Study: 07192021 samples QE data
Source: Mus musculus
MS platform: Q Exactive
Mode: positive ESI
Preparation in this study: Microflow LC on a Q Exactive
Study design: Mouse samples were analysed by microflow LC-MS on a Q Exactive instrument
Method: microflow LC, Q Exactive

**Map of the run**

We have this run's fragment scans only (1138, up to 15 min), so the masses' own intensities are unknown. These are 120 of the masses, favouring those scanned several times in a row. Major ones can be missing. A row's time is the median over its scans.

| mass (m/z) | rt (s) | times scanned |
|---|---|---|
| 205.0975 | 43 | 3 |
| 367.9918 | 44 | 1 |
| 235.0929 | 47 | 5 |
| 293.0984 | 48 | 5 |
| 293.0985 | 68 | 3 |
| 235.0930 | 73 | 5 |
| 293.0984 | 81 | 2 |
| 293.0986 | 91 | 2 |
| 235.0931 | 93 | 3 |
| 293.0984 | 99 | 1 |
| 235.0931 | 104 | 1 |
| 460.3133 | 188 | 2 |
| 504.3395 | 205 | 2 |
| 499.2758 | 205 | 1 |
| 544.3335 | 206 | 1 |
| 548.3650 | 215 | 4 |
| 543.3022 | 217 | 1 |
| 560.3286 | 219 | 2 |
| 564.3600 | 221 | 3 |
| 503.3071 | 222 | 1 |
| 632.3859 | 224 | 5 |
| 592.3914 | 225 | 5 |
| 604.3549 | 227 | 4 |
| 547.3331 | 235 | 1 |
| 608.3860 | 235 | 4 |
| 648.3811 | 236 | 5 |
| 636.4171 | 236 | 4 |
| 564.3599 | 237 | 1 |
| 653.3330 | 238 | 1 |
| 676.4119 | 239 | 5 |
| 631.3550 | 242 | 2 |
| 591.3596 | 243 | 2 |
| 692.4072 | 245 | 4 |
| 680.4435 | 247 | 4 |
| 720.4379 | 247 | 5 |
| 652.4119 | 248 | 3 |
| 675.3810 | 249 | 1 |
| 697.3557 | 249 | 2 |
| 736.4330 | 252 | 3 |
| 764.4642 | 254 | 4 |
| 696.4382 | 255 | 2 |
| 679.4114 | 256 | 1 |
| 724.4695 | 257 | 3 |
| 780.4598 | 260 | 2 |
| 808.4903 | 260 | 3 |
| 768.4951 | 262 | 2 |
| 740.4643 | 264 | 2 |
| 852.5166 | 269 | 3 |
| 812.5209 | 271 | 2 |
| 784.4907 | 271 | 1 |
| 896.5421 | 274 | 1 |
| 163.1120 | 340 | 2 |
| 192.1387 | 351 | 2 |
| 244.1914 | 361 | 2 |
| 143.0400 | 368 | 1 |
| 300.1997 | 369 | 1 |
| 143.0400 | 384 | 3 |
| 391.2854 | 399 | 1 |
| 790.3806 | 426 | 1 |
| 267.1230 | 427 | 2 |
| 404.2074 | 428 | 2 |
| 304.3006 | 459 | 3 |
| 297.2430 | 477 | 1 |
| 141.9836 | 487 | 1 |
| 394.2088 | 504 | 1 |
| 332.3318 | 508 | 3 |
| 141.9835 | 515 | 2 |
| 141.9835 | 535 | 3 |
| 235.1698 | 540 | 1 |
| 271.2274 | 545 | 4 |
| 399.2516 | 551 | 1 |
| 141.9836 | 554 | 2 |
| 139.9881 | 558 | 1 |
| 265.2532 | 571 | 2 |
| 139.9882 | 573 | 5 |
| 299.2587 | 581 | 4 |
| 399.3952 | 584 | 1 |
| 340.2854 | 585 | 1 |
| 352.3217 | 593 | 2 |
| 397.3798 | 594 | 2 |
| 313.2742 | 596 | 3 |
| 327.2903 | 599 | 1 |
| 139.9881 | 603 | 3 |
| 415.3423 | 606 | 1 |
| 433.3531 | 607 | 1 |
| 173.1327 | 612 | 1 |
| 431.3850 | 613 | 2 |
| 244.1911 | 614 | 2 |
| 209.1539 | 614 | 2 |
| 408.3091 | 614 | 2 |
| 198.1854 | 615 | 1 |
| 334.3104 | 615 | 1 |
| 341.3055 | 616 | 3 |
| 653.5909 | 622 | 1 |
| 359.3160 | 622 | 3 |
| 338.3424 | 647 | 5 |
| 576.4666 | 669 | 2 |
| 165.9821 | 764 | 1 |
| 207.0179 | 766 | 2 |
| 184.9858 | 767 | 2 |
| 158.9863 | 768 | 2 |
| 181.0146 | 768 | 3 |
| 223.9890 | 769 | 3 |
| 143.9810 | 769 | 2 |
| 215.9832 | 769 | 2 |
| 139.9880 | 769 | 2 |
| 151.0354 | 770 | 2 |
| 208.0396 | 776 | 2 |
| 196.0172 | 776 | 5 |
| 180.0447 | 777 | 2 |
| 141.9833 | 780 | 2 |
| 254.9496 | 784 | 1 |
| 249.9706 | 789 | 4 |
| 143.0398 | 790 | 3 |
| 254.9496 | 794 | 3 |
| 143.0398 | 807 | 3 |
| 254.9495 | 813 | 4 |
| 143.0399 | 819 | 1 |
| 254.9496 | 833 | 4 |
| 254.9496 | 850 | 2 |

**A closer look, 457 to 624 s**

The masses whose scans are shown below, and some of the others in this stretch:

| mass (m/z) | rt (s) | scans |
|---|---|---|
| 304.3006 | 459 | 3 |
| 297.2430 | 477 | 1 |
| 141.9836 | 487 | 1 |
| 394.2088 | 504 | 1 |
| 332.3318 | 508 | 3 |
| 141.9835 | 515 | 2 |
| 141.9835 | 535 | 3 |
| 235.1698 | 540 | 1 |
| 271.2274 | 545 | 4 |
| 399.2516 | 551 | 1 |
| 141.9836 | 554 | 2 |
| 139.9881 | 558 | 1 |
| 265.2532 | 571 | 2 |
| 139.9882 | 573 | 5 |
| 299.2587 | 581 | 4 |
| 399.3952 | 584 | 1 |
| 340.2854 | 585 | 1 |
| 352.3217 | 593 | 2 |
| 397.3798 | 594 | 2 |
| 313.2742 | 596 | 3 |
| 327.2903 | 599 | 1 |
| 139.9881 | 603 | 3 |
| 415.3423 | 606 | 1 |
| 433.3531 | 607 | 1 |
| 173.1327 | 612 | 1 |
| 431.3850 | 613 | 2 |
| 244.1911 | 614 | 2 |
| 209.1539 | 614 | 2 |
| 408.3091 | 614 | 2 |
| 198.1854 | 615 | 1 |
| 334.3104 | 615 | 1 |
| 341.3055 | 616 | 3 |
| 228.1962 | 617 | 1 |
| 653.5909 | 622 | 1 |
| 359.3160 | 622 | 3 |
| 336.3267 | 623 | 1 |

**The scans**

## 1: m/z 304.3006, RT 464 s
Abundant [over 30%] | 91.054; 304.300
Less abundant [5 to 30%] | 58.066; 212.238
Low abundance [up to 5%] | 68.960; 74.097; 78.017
The ion is C21H38N+. (p = 1.00). Likely class: Benzene and substituted derivatives.
Peaks:
- 58.066: C3H8N+
- 91.054: C7H7+
- 212.238: C14H30N+
- 304.300: C21H38N+ (precursor)

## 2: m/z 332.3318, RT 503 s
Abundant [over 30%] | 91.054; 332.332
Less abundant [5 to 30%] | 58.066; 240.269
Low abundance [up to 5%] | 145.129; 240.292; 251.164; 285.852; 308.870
The ion is C23H42N+. (p = 1.00).
Peaks:
- 58.066: C3H8N+
- 91.054: C7H7+
- 240.269: C16H34N+
- 332.332: C23H42N+ (precursor)

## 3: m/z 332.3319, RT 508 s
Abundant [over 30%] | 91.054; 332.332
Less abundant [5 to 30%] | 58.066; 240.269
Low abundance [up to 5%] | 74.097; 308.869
The ion is C23H42N+. (p = 1.00). Likely class: Benzene and substituted derivatives.
Peaks:
- 58.066: C3H8N+
- 91.054: C7H7+
- 240.269: C16H34N+
- 332.332: C23H42N+ (precursor)

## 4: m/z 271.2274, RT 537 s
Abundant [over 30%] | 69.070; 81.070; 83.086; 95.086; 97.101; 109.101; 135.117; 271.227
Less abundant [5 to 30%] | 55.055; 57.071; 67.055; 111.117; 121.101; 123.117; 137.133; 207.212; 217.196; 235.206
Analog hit: 8-hydroxy-8-(3-octyloxiran-2-yl)octanoic acid | CCCCCCCCC1OC1C(O)CCCCCCC(=O)O | [M+H]+ | delta -44.0262 | -C2H4O. That gives C16H30O3 ([M+H]+). The scaffold is a hypothesis.
Peaks:
- 55.055: C4H7+
- 57.071: C4H9+
- 67.055: C5H7+
- 69.070: C5H9+
- 81.070: C6H9+
- 83.086: C6H11+
- 95.086: C7H11+
- 97.101: C7H13+
- 109.101: C8H13+
- 111.117: C8H15+
- 121.101: C9H13+
- 123.117: C9H15+
- 135.117: C10H15+
- 137.133: C10H17+
- 217.196: C16H25+
- 235.206: C16H27O+
- 271.227: C16H31O3+ (precursor)

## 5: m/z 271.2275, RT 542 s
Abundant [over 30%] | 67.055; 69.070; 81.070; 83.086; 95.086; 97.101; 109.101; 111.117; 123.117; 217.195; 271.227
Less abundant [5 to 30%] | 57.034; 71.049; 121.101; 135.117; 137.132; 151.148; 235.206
Level 3: related to FA 18:2;O, with -C2H2 (-26.0157 Da). That gives C16H30O3 ([M+H]+). Suggests C2H2 fewer. The scaffold is a hypothesis.
Peaks:
- 57.034: C3H5O+
- 67.055: C5H7+
- 69.070: C5H9+
- 71.049: C4H7O+
- 81.070: C6H9+
- 83.086: C6H11+
- 95.086: C7H11+
- 97.101: C7H13+
- 109.101: C8H13+
- 111.117: C8H15+
- 121.101: C9H13+
- 123.117: C9H15+
- 135.117: C10H15+
- 137.132: C10H17+
- 217.195: C16H25+
- 235.206: C16H27O+
- 271.227: C16H31O3+ (precursor)

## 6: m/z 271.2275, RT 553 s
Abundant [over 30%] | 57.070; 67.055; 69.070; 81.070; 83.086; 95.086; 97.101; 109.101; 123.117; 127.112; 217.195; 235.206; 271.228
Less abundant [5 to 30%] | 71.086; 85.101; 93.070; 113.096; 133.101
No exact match. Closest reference: 9,10-Dihydroxystearic acid, CCCCCCCCC(O)C(O)CCCCCCCC(=O)O ([M+H-H2O]+ 299.2581), shifted by -28.0313 (-C2H4). That gives C16H31O3+. Treat the relationship as a lead only.
Peaks:
- 57.070: C4H9+
- 67.055: C5H7+
- 69.070: C5H9+
- 71.086: C5H11+
- 81.070: C6H9+
- 83.086: C6H11+
- 85.101: C6H13+
- 95.086: C7H11+
- 97.101: C7H13+
- 109.101: C8H13+
- 113.096: C7H13O+
- 123.117: C9H15+
- 127.112: C8H15O+
- 133.101: C10H13+
- 217.195: C16H25+
- 235.206: C16H27O+
- 271.228: C16H31O3+ (precursor)

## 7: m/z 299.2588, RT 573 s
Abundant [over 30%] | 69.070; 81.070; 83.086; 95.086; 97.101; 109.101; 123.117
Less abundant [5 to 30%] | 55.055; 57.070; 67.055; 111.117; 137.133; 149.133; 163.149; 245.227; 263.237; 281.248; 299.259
The ion is C18H35O3+. (p = 1.00).
Peaks:
- 55.055: C4H7+
- 57.070: C4H9+
- 67.055: C5H7+
- 69.070: C5H9+
- 81.070: C6H9+
- 83.086: C6H11+
- 95.086: C7H11+
- 97.101: C7H13+
- 109.101: C8H13+
- 111.117: C8H15+
- 123.117: C9H15+
- 137.133: C10H17+
- 149.133: C11H17+
- 163.149: C12H19+
- 245.227: C18H29+
- 263.237: C18H31O+
- 281.248: C18H33O2+
- 299.259: C18H35O3+ (precursor)

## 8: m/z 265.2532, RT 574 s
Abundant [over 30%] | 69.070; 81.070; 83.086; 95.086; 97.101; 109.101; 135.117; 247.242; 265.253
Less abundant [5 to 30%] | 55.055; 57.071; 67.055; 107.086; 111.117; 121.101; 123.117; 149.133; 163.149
Likely formula C18H34O2 ([M+H-H2O]+, ion C18H33O+). (p = 0.93). Likely class: Fatty Acyls.
Peaks:
- 55.055: C4H7+
- 57.071: C4H9+
- 67.055: C5H7+
- 69.070: C5H9+
- 81.070: C6H9+
- 83.086: C6H11+
- 95.086: C7H11+
- 97.101: C7H13+
- 107.086: C8H11+
- 109.101: C8H13+
- 111.117: C8H15+
- 121.101: C9H13+
- 123.117: C9H15+
- 135.117: C10H15+
- 149.133: C11H17+
- 163.149: C12H19+
- 247.242: C18H31+
- 265.253: C18H33O+ (precursor)

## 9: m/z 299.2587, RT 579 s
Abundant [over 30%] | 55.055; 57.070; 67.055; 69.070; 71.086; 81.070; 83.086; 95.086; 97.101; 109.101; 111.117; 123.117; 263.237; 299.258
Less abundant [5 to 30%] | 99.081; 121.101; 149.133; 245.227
The ion is C18H35O3+. (p = 1.00).
Peaks:
- 55.055: C4H7+
- 57.070: C4H9+
- 67.055: C5H7+
- 69.070: C5H9+
- 71.086: C5H11+
- 81.070: C6H9+
- 83.086: C6H11+
- 95.086: C7H11+
- 97.101: C7H13+
- 99.081: C6H11O+
- 109.101: C8H13+
- 111.117: C8H15+
- 121.101: C9H13+
- 123.117: C9H15+
- 149.133: C11H17+
- 245.227: C18H29+
- 263.237: C18H31O+
- 299.258: C18H35O3+ (precursor)

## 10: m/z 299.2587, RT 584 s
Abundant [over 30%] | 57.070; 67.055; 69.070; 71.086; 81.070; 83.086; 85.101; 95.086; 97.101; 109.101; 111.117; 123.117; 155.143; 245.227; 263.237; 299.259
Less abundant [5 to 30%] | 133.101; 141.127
Likely formula C18H34O3 ([M+H]+, ion C18H35O3+). (p = 0.79).
Candidates for C18H34O3 [M+H]+, with the chance of each:
- FA 18:1+1O, CCCCCCCCC1OC1CCCCCCCC(=O)O (0.31)
- 10-Oxooctadecanoic acid, CCCCCCCCC(=O)CCCCCCCCC(=O)O (0.05)
- 12-Oxooctadecanoic acid, CCCCCCC(=O)CCCCCCCCCCC(=O)O (0.04)
- none of these (0.60)
Peaks:
- 57.070: C4H9+
- 67.055: C5H7+
- 69.070: C5H9+
- 71.086: C5H11+
- 81.070: C6H9+
- 83.086: C6H11+
- 85.101: C6H13+
- 95.086: C7H11+
- 97.101: C7H13+
- 109.101: C8H13+
- 111.117: C8H15+
- 123.117: C9H15+
- 133.101: C10H13+
- 141.127: C9H17O+
- 155.143: C10H19O+
- 245.227: C18H29+
- 263.237: C18H31O+
- 299.259: C18H35O3+ (precursor)

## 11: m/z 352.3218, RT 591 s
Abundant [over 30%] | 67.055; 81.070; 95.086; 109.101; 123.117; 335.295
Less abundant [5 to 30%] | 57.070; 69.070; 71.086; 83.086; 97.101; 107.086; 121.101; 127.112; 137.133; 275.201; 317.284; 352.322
The ion is C22H42NO2+. (p = 1.00). Likely class: Fatty Acyls.
Peaks:
- 57.070: C4H9+
- 67.055: C5H7+
- 69.070: C5H9+
- 71.086: C5H11+
- 81.070: C6H9+
- 83.086: C6H11+
- 95.086: C7H11+
- 97.101: C7H13+
- 107.086: C8H11+
- 109.101: C8H13+
- 121.101: C9H13+
- 123.117: C9H15+
- 127.112: C8H15O+
- 137.133: C10H17+
- 317.284: C22H37O+
- 335.295: C22H39O2+
- 352.322: C22H42NO2+ (precursor)

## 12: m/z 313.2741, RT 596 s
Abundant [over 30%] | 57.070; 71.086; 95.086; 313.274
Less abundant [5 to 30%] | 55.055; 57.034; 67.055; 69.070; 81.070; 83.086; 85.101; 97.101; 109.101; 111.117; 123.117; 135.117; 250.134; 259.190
The ion is C19H37O3+. (p = 1.00). Likely class: Glycerolipids.
Peaks:
- 55.055: C4H7+
- 57.034: C3H5O+
- 57.070: C4H9+
- 67.055: C5H7+
- 69.070: C5H9+
- 71.086: C5H11+
- 81.070: C6H9+
- 83.086: C6H11+
- 85.101: C6H13+
- 95.086: C7H11+
- 97.101: C7H13+
- 109.101: C8H13+
- 111.117: C8H15+
- 123.117: C9H15+
- 135.117: C10H15+
- 313.274: C19H37O3+ (precursor)

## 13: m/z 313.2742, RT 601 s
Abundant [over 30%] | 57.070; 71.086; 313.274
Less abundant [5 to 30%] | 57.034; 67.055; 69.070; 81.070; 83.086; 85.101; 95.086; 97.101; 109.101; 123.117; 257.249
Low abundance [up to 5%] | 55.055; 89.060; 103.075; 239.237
The ion is C19H37O3+. (p = 1.00). Likely class: Glycerolipids.
Peaks:
- 55.055: C4H7+
- 57.034: C3H5O+
- 57.070: C4H9+
- 67.055: C5H7+
- 69.070: C5H9+
- 71.086: C5H11+
- 81.070: C6H9+
- 83.086: C6H11+
- 85.101: C6H13+
- 95.086: C7H11+
- 97.101: C7H13+
- 103.075: C5H11O2+
- 109.101: C8H13+
- 123.117: C9H15+
- 239.237: C16H31O+
- 257.249: C16H33O2+
- 313.274: C19H37O3+ (precursor)

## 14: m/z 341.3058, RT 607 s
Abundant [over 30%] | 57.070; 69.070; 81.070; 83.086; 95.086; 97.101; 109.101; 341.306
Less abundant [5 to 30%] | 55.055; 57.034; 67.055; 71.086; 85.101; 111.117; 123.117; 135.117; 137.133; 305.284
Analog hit: MG 18:0 | [M+H]+ | delta -18.0106 | -H2O. That gives C21H41O3+. Probably water lost: an anhydro form, or an in-source dehydration ion of the same compound; the site is not known. The formula is firmer than the structure.
Peaks:
- 55.055: C4H7+
- 57.034: C3H5O+
- 57.070: C4H9+
- 67.055: C5H7+
- 69.070: C5H9+
- 71.086: C5H11+
- 81.070: C6H9+
- 83.086: C6H11+
- 85.101: C6H13+
- 95.086: C7H11+
- 97.101: C7H13+
- 109.101: C8H13+
- 111.117: C8H15+
- 123.117: C9H15+
- 135.117: C10H15+
- 137.133: C10H17+
- 341.306: C21H41O3+ (precursor)

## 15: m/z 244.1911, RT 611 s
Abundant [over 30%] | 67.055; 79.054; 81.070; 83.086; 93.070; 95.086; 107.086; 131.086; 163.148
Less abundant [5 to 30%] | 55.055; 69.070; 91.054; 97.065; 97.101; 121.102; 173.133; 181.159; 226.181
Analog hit: Brassylic acid | O=C(O)CCCCCCCCCCCC(=O)O | [M+H]+ | delta -0.9840 | +HN -O. So [M+H]+ of C13H25NO3. Suggests O replaced by NH (such as acid to amide). Treat the relationship as a lead only.
Peaks:
- 55.055: C4H7+
- 67.055: C5H7+
- 69.070: C5H9+
- 79.054: C6H7+
- 81.070: C6H9+
- 83.086: C6H11+
- 91.054: C7H7+
- 93.070: C7H9+
- 95.086: C7H11+
- 97.065: C6H9O+
- 97.101: C7H13+
- 107.086: C8H11+
- 121.102: C9H13+
- 131.086: C10H11+
- 163.148: C12H19+
- 173.133: C13H17+
- 181.159: C12H21O+
- 226.181: C13H24NO2+

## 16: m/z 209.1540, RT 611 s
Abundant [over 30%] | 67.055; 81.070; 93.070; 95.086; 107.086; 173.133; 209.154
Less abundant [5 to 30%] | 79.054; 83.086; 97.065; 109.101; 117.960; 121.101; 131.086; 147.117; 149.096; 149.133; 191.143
The ion is C13H21O2+. (p = 1.00).
Peaks:
- 67.055: C5H7+
- 79.054: C6H7+
- 81.070: C6H9+
- 83.086: C6H11+
- 93.070: C7H9+
- 95.086: C7H11+
- 97.065: C6H9O+
- 107.086: C8H11+
- 109.101: C8H13+
- 121.101: C9H13+
- 131.086: C10H11+
- 147.117: C11H15+
- 149.096: C10H13O+
- 149.133: C11H17+
- 173.133: C13H17+
- 191.143: C13H19O+
- 209.154: C13H21O2+ (precursor)

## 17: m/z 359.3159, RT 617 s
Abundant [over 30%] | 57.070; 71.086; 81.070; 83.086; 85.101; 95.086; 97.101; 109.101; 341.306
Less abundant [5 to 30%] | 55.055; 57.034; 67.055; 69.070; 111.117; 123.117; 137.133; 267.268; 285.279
[M+H]+ of MG 18:0, C21H42O4; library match, given at the level the spectrum supports. The spectrum gives chain length, not branching or attachment site.
Peaks:
- 55.055: C4H7+
- 57.034: C3H5O+
- 57.070: C4H9+
- 67.055: C5H7+
- 69.070: C5H9+
- 71.086: C5H11+
- 81.070: C6H9+
- 83.086: C6H11+
- 85.101: C6H13+
- 95.086: C7H11+
- 97.101: C7H13+
- 109.101: C8H13+
- 111.117: C8H15+
- 123.117: C9H15+
- 137.133: C10H17+
- 267.268: C18H35O+
- 285.279: C18H37O2+
- 341.306: C21H41O3+

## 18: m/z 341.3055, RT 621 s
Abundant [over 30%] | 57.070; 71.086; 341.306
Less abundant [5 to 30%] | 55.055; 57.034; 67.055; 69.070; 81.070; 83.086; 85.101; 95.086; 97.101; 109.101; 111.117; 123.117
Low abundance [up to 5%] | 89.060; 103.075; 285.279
The ion is C21H41O3+. (p = 1.00). Likely class: Glycerolipids.
Peaks:
- 55.055: C4H7+
- 57.034: C3H5O+
- 57.070: C4H9+
- 67.055: C5H7+
- 69.070: C5H9+
- 71.086: C5H11+
- 81.070: C6H9+
- 83.086: C6H11+
- 85.101: C6H13+
- 95.086: C7H11+
- 97.101: C7H13+
- 103.075: C5H11O2+
- 109.101: C8H13+
- 111.117: C8H15+
- 123.117: C9H15+
- 285.279: C18H37O2+
- 341.306: C21H41O3+ (precursor)

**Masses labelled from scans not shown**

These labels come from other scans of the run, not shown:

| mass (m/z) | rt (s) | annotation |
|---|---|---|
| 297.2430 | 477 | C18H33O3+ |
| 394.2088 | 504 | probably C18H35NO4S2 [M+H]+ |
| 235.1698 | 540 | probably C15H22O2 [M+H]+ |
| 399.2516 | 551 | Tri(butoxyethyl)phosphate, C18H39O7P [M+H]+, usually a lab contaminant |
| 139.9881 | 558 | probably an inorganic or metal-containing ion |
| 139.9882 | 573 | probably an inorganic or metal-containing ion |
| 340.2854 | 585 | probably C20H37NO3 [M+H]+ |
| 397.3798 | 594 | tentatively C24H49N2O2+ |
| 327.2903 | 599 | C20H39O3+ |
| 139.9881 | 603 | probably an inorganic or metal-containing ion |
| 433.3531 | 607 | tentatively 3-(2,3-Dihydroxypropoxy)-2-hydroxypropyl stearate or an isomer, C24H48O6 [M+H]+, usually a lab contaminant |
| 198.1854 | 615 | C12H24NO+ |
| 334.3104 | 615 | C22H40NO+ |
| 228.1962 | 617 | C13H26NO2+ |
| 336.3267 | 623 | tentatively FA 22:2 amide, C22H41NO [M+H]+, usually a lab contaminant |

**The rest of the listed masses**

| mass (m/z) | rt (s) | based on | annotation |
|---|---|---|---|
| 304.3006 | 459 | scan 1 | C21H38N+ |
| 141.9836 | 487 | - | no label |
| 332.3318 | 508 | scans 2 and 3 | C23H42N+ |
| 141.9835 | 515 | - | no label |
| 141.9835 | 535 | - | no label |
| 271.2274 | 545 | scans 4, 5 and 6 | probably C16H30O3 [M+H]+ |
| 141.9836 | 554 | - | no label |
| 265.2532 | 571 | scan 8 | probably C18H34O2 [M+H-H2O]+ |
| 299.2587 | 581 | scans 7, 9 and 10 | probably C18H34O3 [M+H]+ |
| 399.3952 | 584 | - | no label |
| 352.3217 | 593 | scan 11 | C22H42NO2+ |
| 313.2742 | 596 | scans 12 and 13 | C19H37O3+ |
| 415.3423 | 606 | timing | probably [M+H-H2O]+ of the molecule that gives 433.3531 (C24H48O6), usually a lab contaminant |
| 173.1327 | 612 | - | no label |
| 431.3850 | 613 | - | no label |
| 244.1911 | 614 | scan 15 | probably C13H25NO3 [M+H]+ |
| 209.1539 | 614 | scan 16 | C13H21O2+ |
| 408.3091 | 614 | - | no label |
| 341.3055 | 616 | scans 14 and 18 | C21H41O3+ |
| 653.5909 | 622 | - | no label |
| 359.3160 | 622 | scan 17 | putatively MG 18:0, C21H42O4 [M+H]+ |

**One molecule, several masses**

- At 607 s, 2 masses probably come from one molecule, tentatively 3-(2,3-Dihydroxypropoxy)-2-hydroxypropyl stearate or an isomer (C24H48O6), usually a lab contaminant: 433.3531 [M+H]+ and 415.3423 [M+H-H2O]+.